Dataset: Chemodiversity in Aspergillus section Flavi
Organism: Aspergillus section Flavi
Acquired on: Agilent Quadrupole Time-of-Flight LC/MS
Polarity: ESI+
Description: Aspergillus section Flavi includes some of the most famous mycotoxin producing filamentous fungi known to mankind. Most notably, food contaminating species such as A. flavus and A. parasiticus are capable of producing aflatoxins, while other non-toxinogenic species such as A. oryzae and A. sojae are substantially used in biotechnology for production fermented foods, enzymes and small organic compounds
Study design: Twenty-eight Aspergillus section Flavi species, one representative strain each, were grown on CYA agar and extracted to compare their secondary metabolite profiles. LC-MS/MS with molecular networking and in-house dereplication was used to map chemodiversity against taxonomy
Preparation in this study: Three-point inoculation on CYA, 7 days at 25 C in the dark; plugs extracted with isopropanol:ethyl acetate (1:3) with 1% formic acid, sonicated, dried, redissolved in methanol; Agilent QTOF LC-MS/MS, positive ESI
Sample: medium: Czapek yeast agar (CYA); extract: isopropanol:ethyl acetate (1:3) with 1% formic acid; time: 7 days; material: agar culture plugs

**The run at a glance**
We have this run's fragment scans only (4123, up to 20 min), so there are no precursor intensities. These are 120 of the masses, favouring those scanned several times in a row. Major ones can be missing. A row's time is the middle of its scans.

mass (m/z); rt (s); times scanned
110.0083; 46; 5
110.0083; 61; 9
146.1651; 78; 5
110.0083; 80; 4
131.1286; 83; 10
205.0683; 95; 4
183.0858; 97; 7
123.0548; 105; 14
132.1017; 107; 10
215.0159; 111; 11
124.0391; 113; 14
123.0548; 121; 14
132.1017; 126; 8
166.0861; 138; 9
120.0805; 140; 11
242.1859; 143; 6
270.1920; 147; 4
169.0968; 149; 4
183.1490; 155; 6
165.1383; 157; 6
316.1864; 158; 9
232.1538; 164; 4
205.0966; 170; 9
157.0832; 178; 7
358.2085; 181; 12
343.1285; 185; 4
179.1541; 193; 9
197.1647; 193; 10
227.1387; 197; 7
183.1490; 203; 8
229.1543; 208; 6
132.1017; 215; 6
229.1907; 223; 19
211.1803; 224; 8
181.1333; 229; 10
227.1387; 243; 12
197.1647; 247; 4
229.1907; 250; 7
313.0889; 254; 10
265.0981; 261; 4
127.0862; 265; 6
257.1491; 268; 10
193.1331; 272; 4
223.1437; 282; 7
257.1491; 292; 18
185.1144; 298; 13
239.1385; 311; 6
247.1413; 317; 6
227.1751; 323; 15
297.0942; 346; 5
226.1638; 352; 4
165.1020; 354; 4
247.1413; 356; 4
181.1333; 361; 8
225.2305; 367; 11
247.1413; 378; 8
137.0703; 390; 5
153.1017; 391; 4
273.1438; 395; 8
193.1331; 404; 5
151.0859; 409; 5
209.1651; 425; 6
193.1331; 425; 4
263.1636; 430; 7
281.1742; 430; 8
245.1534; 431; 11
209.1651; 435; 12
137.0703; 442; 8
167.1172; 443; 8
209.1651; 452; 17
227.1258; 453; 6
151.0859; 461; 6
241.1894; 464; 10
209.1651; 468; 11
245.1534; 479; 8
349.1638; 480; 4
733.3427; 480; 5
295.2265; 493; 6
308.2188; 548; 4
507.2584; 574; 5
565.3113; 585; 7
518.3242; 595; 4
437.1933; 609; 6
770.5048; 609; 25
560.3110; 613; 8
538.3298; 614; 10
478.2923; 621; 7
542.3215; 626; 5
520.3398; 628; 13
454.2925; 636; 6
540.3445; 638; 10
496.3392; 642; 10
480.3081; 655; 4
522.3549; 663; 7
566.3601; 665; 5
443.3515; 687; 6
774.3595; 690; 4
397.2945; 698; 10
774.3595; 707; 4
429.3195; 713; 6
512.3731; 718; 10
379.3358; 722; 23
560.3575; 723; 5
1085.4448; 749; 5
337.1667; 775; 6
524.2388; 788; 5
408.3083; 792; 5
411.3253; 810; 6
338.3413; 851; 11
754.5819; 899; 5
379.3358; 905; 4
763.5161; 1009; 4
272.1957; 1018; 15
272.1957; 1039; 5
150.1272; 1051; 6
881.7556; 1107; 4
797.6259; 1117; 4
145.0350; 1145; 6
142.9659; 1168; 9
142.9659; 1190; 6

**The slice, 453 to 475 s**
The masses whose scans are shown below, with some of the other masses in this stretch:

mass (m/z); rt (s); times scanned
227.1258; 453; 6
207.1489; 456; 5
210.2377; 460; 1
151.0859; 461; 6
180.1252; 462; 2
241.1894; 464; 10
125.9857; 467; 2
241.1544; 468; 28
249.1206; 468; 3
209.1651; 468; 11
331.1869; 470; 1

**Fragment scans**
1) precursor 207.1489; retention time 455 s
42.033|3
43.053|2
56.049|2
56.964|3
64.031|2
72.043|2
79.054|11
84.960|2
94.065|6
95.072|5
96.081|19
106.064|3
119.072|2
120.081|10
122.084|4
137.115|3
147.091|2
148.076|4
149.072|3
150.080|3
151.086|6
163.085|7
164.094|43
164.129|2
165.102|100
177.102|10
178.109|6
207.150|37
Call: C12H19N2O+; most likely C12H18N2O as [M+H]+. No structure assigned. Confidence 0.92.
Possible structures for C12H18N2O [M+H]+ (probability): 0.14 Monarubin A, C=C(CC)c1cnc(CC(C)C)c(=O)[nH]1; 0.86 other
Peak assignments: 79.054 C6H7+; 94.065 C6H8N+; 96.081 C6H10N+; 120.081 C8H10N+ loss of C4H9NO; 151.086 C8H11N2O+ loss of C4H8; 164.094 C9H12N2O+•; 165.102 C9H13N2O+ loss of C3H6; 177.102 C10H13N2O+ loss of C2H6; 207.150 C12H19N2O+ (precursor)

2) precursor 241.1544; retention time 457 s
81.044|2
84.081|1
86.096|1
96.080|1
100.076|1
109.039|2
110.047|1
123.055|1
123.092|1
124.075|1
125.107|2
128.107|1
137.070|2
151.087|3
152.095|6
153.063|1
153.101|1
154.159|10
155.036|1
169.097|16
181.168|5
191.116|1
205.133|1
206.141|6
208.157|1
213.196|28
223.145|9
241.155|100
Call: Tentative composition C12H21N2O3+. Confidence 0.62.
Possible structures for C12H20N2O3 [M+H]+ (probability): 0.11 Neohydroxyaspergillic Acid, CC(C)Cc1ncc(C(O)C(C)C)n(O)c1=O; 0.07 CCC(C)(O)c1cnc(CC(C)C)c(=O)n1O; 0.82 other
Peak assignments: 81.044 C4H5N2+; 86.096 C5H12N+; 96.080 C6H10N+; 109.039 C5H5N2O+; 124.075 C7H10NO+; 125.107 C7H13N2+; 128.107 C7H14NO+; 137.070 C7H9N2O+; 151.087 C8H11N2O+ loss of C4H10O2; 152.095 C8H12N2O+•; 154.159 C10H20N+ loss of C2HNO3; 169.097 C8H13N2O2+ loss of C4H8O; 205.133 C12H17N2O+ loss of 2 H2O; 206.141 C12H18N2O+•; 223.145 C12H19N2O2+ loss of H2O; 241.155 C12H21N2O3+ (precursor)

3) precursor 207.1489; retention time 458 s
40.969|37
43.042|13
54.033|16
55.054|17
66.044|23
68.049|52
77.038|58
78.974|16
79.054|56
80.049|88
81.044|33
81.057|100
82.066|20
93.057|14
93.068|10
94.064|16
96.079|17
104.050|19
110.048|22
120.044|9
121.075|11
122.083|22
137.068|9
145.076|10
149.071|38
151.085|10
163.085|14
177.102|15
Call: C12H19N2O+; most likely C12H18N2O as [M+H]+. No structure assigned. Confidence 0.83.
Possible structures for C12H18N2O [M+H]+ (probability): 0.11 Monarubin A, C=C(CC)c1cnc(CC(C)C)c(=O)[nH]1; 0.07 6-[(E)-but-2-en-2-yl]-3-(2-methylpropyl)-1H-pyrazin-2-one, CC=C(C)c1cnc(CC(C)C)c(=O)[nH]1; 0.03 CCCCCc1n[nH]c2c1C(=O)CCC2 (in silico); 0.79 other
Peak assignments: 54.033 C3H4N+; 55.054 C4H7+; 68.049 C4H6N+; 77.038 C6H5+; 79.054 C6H7+; 80.049 C5H6N+; 81.044 C4H5N2+; 93.057 C6H7N+•; 104.050 C7H6N+; 110.048 C5H6N2O+•; 120.044 C7H6NO+ loss of C5H13N; 121.075 C7H9N2+ loss of C5H10O; 122.083 C7H10N2+•; 145.076 C9H9N2+; 149.071 C8H9N2O+ loss of C4H10; 151.085 C8H11N2O+ loss of C4H8; 177.102 C10H13N2O+ loss of C2H6

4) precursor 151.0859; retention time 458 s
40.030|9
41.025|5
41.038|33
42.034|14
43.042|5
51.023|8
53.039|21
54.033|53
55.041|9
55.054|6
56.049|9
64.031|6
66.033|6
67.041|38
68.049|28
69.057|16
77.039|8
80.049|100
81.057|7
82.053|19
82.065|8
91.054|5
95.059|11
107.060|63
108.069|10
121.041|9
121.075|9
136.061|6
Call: C8H11N2O+; most likely C8H10N2O as [M+H]+. No structure assigned. Confidence 0.87.
Peak assignments: 41.038 C3H5+; 42.034 C2H4N+; 51.023 C4H3+; 53.039 C4H5+ loss of C4H6N2O; 54.033 C3H4N+ loss of C5H7NO; 55.054 C4H7+ loss of C4H4N2O; 56.049 C3H6N+ loss of C5H5NO; 68.049 C4H6N+ loss of C4H5NO; 77.039 C6H5+ loss of C2H6N2O; 80.049 C5H6N+ loss of C3H5NO; 82.065 C5H8N+ loss of C3H3NO; 91.054 C7H7+ loss of CH4N2O; 95.059 C5H7N2+ loss of C3H4O; 107.060 C6H7N2+ loss of C2H4O; 121.075 C7H9N2+ loss of CH2O

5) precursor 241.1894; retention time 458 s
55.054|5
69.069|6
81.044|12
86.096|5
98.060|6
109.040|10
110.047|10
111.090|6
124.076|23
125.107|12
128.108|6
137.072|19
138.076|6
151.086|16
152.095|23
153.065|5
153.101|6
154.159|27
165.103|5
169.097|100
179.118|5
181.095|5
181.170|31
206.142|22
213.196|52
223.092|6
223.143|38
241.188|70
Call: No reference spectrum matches. No confident formula. Fragments with one fitting formula: 154.159 C10H20N+, 125.107 C7H13N2+, 124.076 C7H10NO+, 98.060 C5H8NO+, 86.096 C5H12N+, 81.044 C4H5N2+, 69.069 C5H9+.

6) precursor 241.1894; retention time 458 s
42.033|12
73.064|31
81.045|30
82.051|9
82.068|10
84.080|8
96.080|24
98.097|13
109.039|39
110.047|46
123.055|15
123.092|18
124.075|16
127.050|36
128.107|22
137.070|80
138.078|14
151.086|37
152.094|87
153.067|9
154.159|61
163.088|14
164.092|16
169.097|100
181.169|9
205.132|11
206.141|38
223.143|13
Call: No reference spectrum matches. Ranked ion formulas (unconfirmed): C13H25N2O2+ 0.13. Fragments with one fitting formula: 154.159 C10H20N+, 127.050 C5H7N2O2+, 123.092 C7H11N2+, 96.080 C6H10N+, 84.080 C5H10N+, 81.045 C4H5N2+, 42.033 C2H4N+.

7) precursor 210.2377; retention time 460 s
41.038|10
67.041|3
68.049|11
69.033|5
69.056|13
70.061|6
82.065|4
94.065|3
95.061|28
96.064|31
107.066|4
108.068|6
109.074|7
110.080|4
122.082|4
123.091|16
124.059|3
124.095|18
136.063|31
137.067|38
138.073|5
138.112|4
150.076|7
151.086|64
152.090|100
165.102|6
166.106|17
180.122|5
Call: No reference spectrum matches. No confident formula.

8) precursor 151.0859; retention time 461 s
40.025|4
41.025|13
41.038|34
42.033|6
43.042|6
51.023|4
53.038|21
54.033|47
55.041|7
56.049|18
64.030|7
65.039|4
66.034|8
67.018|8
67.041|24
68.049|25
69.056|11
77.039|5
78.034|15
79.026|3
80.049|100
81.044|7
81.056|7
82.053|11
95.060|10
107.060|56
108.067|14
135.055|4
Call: C8H11N2O+; most likely C8H10N2O as [M+H]+. No structure assigned. Confidence 0.87.
Peak assignments: 41.038 C3H5+; 42.033 C2H4N+; 51.023 C4H3+; 53.038 C4H5+ loss of C4H6N2O; 54.033 C3H4N+ loss of C5H7NO; 56.049 C3H6N+ loss of C5H5NO; 66.034 C4H4N+ loss of C4H7NO; 67.018 C4H3O+ loss of C4H8N2; 68.049 C4H6N+ loss of C4H5NO; 77.039 C6H5+ loss of C2H6N2O; 78.034 C5H4N+ loss of C3H7NO; 80.049 C5H6N+ loss of C3H5NO; 81.044 C4H5N2+ loss of C4H6O; 95.060 C5H7N2+ loss of C3H4O; 107.060 C6H7N2+ loss of C2H4O

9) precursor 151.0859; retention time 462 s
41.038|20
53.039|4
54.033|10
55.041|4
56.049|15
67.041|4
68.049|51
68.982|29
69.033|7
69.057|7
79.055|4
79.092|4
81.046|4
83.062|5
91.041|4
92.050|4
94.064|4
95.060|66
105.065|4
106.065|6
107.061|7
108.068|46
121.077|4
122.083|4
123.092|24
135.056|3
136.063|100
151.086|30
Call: C8H11N2O+; most likely C8H10N2O as [M+H]+. No structure assigned. Confidence 0.90.
Peak assignments: 41.038 C3H5+; 54.033 C3H4N+ loss of C5H7NO; 56.049 C3H6N+ loss of C5H5NO; 68.049 C4H6N+ loss of C4H5NO; 69.033 C4H5O+ loss of C4H6N2; 94.064 C6H8N+ loss of C2H3NO; 95.060 C5H7N2+ loss of C3H4O; 106.065 C7H8N+ loss of CH3NO; 108.068 C6H8N2+•; 123.092 C7H11N2+ loss of CO; 136.063 C7H8N2O+•; 151.086 C8H11N2O+ (precursor)

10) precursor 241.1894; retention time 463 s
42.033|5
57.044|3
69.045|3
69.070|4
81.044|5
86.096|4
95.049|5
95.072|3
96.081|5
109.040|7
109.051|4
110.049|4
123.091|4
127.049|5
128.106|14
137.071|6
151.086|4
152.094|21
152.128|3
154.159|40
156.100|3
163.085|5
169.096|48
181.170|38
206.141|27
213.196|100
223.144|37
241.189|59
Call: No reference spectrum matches. Ranked ion formulas (unconfirmed): C13H25N2O2+ 0.19. Fragments with one fitting formula: 154.159 C10H20N+, 127.049 C5H7N2O2+, 95.049 C6H7O+.

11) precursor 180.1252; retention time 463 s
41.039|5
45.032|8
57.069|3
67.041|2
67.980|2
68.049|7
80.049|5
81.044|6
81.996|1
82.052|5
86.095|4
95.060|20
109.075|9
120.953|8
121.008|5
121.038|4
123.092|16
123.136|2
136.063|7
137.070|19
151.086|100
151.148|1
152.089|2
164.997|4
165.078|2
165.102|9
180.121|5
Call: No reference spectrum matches. No confident formula. Fragments with one fitting formula: 123.092 C7H11N2+, 95.060 C5H7N2+, 81.044 C4H5N2+.

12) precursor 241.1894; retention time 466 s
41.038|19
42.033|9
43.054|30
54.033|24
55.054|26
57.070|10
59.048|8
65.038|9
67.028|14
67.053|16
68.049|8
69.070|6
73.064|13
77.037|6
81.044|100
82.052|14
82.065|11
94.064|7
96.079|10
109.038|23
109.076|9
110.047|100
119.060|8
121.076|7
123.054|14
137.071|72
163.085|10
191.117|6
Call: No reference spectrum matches. Ranked ion formulas (unconfirmed): C13H25N2O2+ 0.11. Fragments with one fitting formula: 82.065 C5H8N+, 81.044 C4H5N2+, 68.049 C4H6N+, 67.053 C5H7+, 67.028 C3H3N2+, 65.038 C5H5+, 59.048 C3H7O+, 57.070 C4H9+, 55.054 C4H7+, 54.033 C3H4N+, 43.054 C3H7+, 42.033 C2H4N+, 41.038 C3H5+.

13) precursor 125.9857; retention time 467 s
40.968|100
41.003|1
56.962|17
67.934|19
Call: Reads as inorganic or metal-containing ion. Confidence 0.80.

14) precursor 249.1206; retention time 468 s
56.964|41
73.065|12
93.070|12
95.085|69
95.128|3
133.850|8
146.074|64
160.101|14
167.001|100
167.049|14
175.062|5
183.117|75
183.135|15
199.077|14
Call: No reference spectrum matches. No confident formula. Fragments with one fitting formula: 95.085 C7H11+, 93.070 C7H9+, 73.065 C4H9O+.

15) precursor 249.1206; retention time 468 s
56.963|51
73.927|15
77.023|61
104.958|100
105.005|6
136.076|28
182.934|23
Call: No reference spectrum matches. No confident formula. Fragments with one fitting formula: 136.076 C8H10NO+, 77.023 C2H5O3+. Often a marker: 136.076 (tyrosine immonium); isomers are possible.

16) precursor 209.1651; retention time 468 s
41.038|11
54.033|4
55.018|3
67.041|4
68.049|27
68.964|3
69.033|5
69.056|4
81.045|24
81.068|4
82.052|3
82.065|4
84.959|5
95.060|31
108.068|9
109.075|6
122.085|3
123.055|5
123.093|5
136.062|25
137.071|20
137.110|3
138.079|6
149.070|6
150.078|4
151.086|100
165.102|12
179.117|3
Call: C12H21N2O+; most likely C12H20N2O as [M+H]+. No structure assigned. Confidence 0.76.
Possible structures for C12H20N2O [M+H]+ (probability): 0.13 5-Isobutyl-2-isopropyl-3-methoxypyrazine, COc1nc(CC(C)C)cnc1C(C)C; 0.08 Deoxyaspergillic acid, CCC(C)c1cnc(CC(C)C)c(=O)[nH]1; 0.08 5-sec-Butyl-2-isopropyl-3-methoxypyrazine, CCC(C)c1cnc(C(C)C)c(OC)n1; 0.07 3,6-Di-sec-butyl-2(1H)-pyrazinone, CCC(C)c1cnc(C(C)CC)c(=O)[nH]1; 0.64 other
Peak assignments: 41.038 C3H5+; 54.033 C3H4N+; 68.049 C4H6N+; 69.033 C4H5O+; 81.045 C4H5N2+; 82.065 C5H8N+; 95.060 C5H7N2+; 109.075 C6H9N2+; 123.055 C6H7N2O+ loss of C6H14; 137.071 C7H9N2O+ loss of C5H12; 151.086 C8H11N2O+ loss of C4H10; 165.102 C9H13N2O+ loss of C3H8

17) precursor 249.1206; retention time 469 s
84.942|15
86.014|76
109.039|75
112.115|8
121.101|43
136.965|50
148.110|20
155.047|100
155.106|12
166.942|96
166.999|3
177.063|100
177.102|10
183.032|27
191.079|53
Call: Tentative composition C11H18N2NaO3+. Confidence 0.65.
Peak assignments: 109.039 C5H5N2O+; 121.101 C9H13+; 148.110 C8H15NNa+; 155.106 C9H15O2+ loss of C2H3N2NaO; 177.063 C7H10N2NaO2+ loss of C4H8O; 177.102 C10H13N2O+; 191.079 C8H12N2NaO2+ loss of C3H6O

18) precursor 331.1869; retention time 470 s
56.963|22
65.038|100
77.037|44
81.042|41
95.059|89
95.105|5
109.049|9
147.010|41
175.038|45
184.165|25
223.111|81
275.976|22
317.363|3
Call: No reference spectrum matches. No confident formula. Fragments with one fitting formula: 109.049 C3H9O4+, 65.038 C5H5+.

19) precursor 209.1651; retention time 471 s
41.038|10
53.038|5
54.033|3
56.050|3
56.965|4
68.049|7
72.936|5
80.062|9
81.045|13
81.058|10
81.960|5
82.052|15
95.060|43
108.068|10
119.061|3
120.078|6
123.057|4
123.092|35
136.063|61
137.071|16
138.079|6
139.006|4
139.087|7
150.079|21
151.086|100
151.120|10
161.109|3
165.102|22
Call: C12H21N2O+; most likely C12H20N2O as [M+H]+. No structure assigned. Confidence 0.75.
Possible structures for C12H20N2O [M+H]+ (probability): 0.13 5-Isobutyl-2-isopropyl-3-methoxypyrazine, COc1nc(CC(C)C)cnc1C(C)C; 0.08 Deoxyaspergillic acid, CCC(C)c1cnc(CC(C)C)c(=O)[nH]1; 0.08 5-sec-Butyl-2-isopropyl-3-methoxypyrazine, CCC(C)c1cnc(C(C)C)c(OC)n1; 0.07 3,6-Di-sec-butyl-2(1H)-pyrazinone, CCC(C)c1cnc(C(C)CC)c(=O)[nH]1; 0.64 other
Peak assignments: 41.038 C3H5+; 53.038 C4H5+; 68.049 C4H6N+; 81.045 C4H5N2+; 95.060 C5H7N2+; 123.092 C7H11N2+ loss of C5H10O; 137.071 C7H9N2O+ loss of C5H12; 139.087 C7H11N2O+ loss of C5H10; 151.086 C8H11N2O+ loss of C4H10; 165.102 C9H13N2O+ loss of C3H8

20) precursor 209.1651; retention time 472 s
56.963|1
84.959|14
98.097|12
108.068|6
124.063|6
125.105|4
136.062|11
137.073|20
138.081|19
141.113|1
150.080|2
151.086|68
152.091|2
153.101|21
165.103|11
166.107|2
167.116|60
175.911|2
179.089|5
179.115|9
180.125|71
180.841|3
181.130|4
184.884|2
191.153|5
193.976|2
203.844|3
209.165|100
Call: C12H21N2O+; most likely C12H20N2O as [M+H]+. No structure assigned. Confidence 0.72. Likely class: Diazines. This scan alone may not settle the call.
Possible structures for C12H20N2O [M+H]+ (probability): 0.10 5-Isobutyl-2-isopropyl-3-methoxypyrazine, COc1nc(CC(C)C)cnc1C(C)C; 0.06 Deoxyaspergillic acid, CCC(C)c1cnc(CC(C)C)c(=O)[nH]1; 0.06 5-sec-Butyl-2-isopropyl-3-methoxypyrazine, CCC(C)c1cnc(C(C)C)c(OC)n1; 0.05 3,6-Di-sec-butyl-2(1H)-pyrazinone, CCC(C)c1cnc(C(C)CC)c(=O)[nH]1; 0.73 other
Peak assignments: 98.097 C6H12N+; 151.086 C8H11N2O+ loss of C4H10; 153.101 C8H13N2O+ loss of C4H8; 180.125 C10H16N2O+•; 191.153 C12H19N2+ loss of H2O; 209.165 C12H21N2O+ (precursor)

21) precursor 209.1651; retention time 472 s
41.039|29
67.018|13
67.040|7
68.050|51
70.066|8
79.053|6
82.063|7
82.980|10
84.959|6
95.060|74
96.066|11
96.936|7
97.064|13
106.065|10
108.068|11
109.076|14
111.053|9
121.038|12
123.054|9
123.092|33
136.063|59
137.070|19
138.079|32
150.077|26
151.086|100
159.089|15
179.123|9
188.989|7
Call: C12H21N2O+; most likely C12H20N2O as [M+H]+. No structure assigned. Confidence 0.74.
Possible structures for C12H20N2O [M+H]+ (probability): 0.13 5-Isobutyl-2-isopropyl-3-methoxypyrazine, COc1nc(CC(C)C)cnc1C(C)C; 0.08 Deoxyaspergillic acid, CCC(C)c1cnc(CC(C)C)c(=O)[nH]1; 0.08 5-sec-Butyl-2-isopropyl-3-methoxypyrazine, CCC(C)c1cnc(C(C)C)c(OC)n1; 0.07 3,6-Di-sec-butyl-2(1H)-pyrazinone, CCC(C)c1cnc(C(C)CC)c(=O)[nH]1; 0.64 other
Peak assignments: 41.039 C3H5+; 67.018 C4H3O+; 68.050 C4H6N+; 70.066 C4H8N+; 95.060 C5H7N2+; 97.064 C6H9O+; 106.065 C7H8N+; 108.068 C6H8N2+•; 109.076 C6H9N2+; 123.054 C6H7N2O+ loss of C6H14; 123.092 C7H11N2+ loss of C5H10O; 137.070 C7H9N2O+ loss of C5H12; 138.079 C7H10N2O+•; 151.086 C8H11N2O+ loss of C4H10

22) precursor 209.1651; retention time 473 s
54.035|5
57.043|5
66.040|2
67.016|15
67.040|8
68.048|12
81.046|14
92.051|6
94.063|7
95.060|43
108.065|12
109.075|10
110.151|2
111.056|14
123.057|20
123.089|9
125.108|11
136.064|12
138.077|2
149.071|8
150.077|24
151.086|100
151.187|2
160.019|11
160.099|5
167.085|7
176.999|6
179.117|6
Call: C12H21N2O+; most likely C12H20N2O as [M+H]+. No structure assigned. This scan alone may not settle the call. Confidence 0.90.
Possible structures for C12H20N2O [M+H]+ (probability): 0.13 3,6-Di-sec-butyl-2(1H)-pyrazinone, CCC(C)c1cnc(C(C)CC)c(=O)[nH]1; 0.06 5-sec-Butyl-2-isopropyl-3-methoxypyrazine, CCC(C)c1cnc(C(C)C)c(OC)n1; 0.05 Deoxyaspergillic acid, CCC(C)c1cnc(CC(C)C)c(=O)[nH]1; 0.03 5-Isobutyl-2-isopropyl-3-methoxypyrazine, COc1nc(CC(C)C)cnc1C(C)C; 0.73 other
Peak assignments: 68.048 C4H6N+; 95.060 C5H7N2+; 109.075 C6H9N2+; 111.056 C5H7N2O+ loss of C7H14; 125.108 C7H13N2+ loss of C5H8O; 151.086 C8H11N2O+ loss of C4H10; 179.117 C10H15N2O+ loss of C2H6

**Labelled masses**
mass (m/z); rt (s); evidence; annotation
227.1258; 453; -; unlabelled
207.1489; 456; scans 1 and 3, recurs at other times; probably C12H18N2O [M+H]+ (perhaps background, or a peak's tail)
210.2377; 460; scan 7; unlabelled
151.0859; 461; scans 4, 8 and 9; probably C8H10N2O [M+H]+
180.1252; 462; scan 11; unlabelled
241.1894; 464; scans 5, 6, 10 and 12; unlabelled
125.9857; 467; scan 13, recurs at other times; probably an inorganic or metal-containing ion (perhaps background, or a peak's tail)
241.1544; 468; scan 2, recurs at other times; tentatively C12H21N2O3+ (perhaps background, or a peak's tail)
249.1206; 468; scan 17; tentatively C11H18N2NaO3+
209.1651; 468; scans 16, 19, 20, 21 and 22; probably C12H20N2O [M+H]+
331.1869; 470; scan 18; unlabelled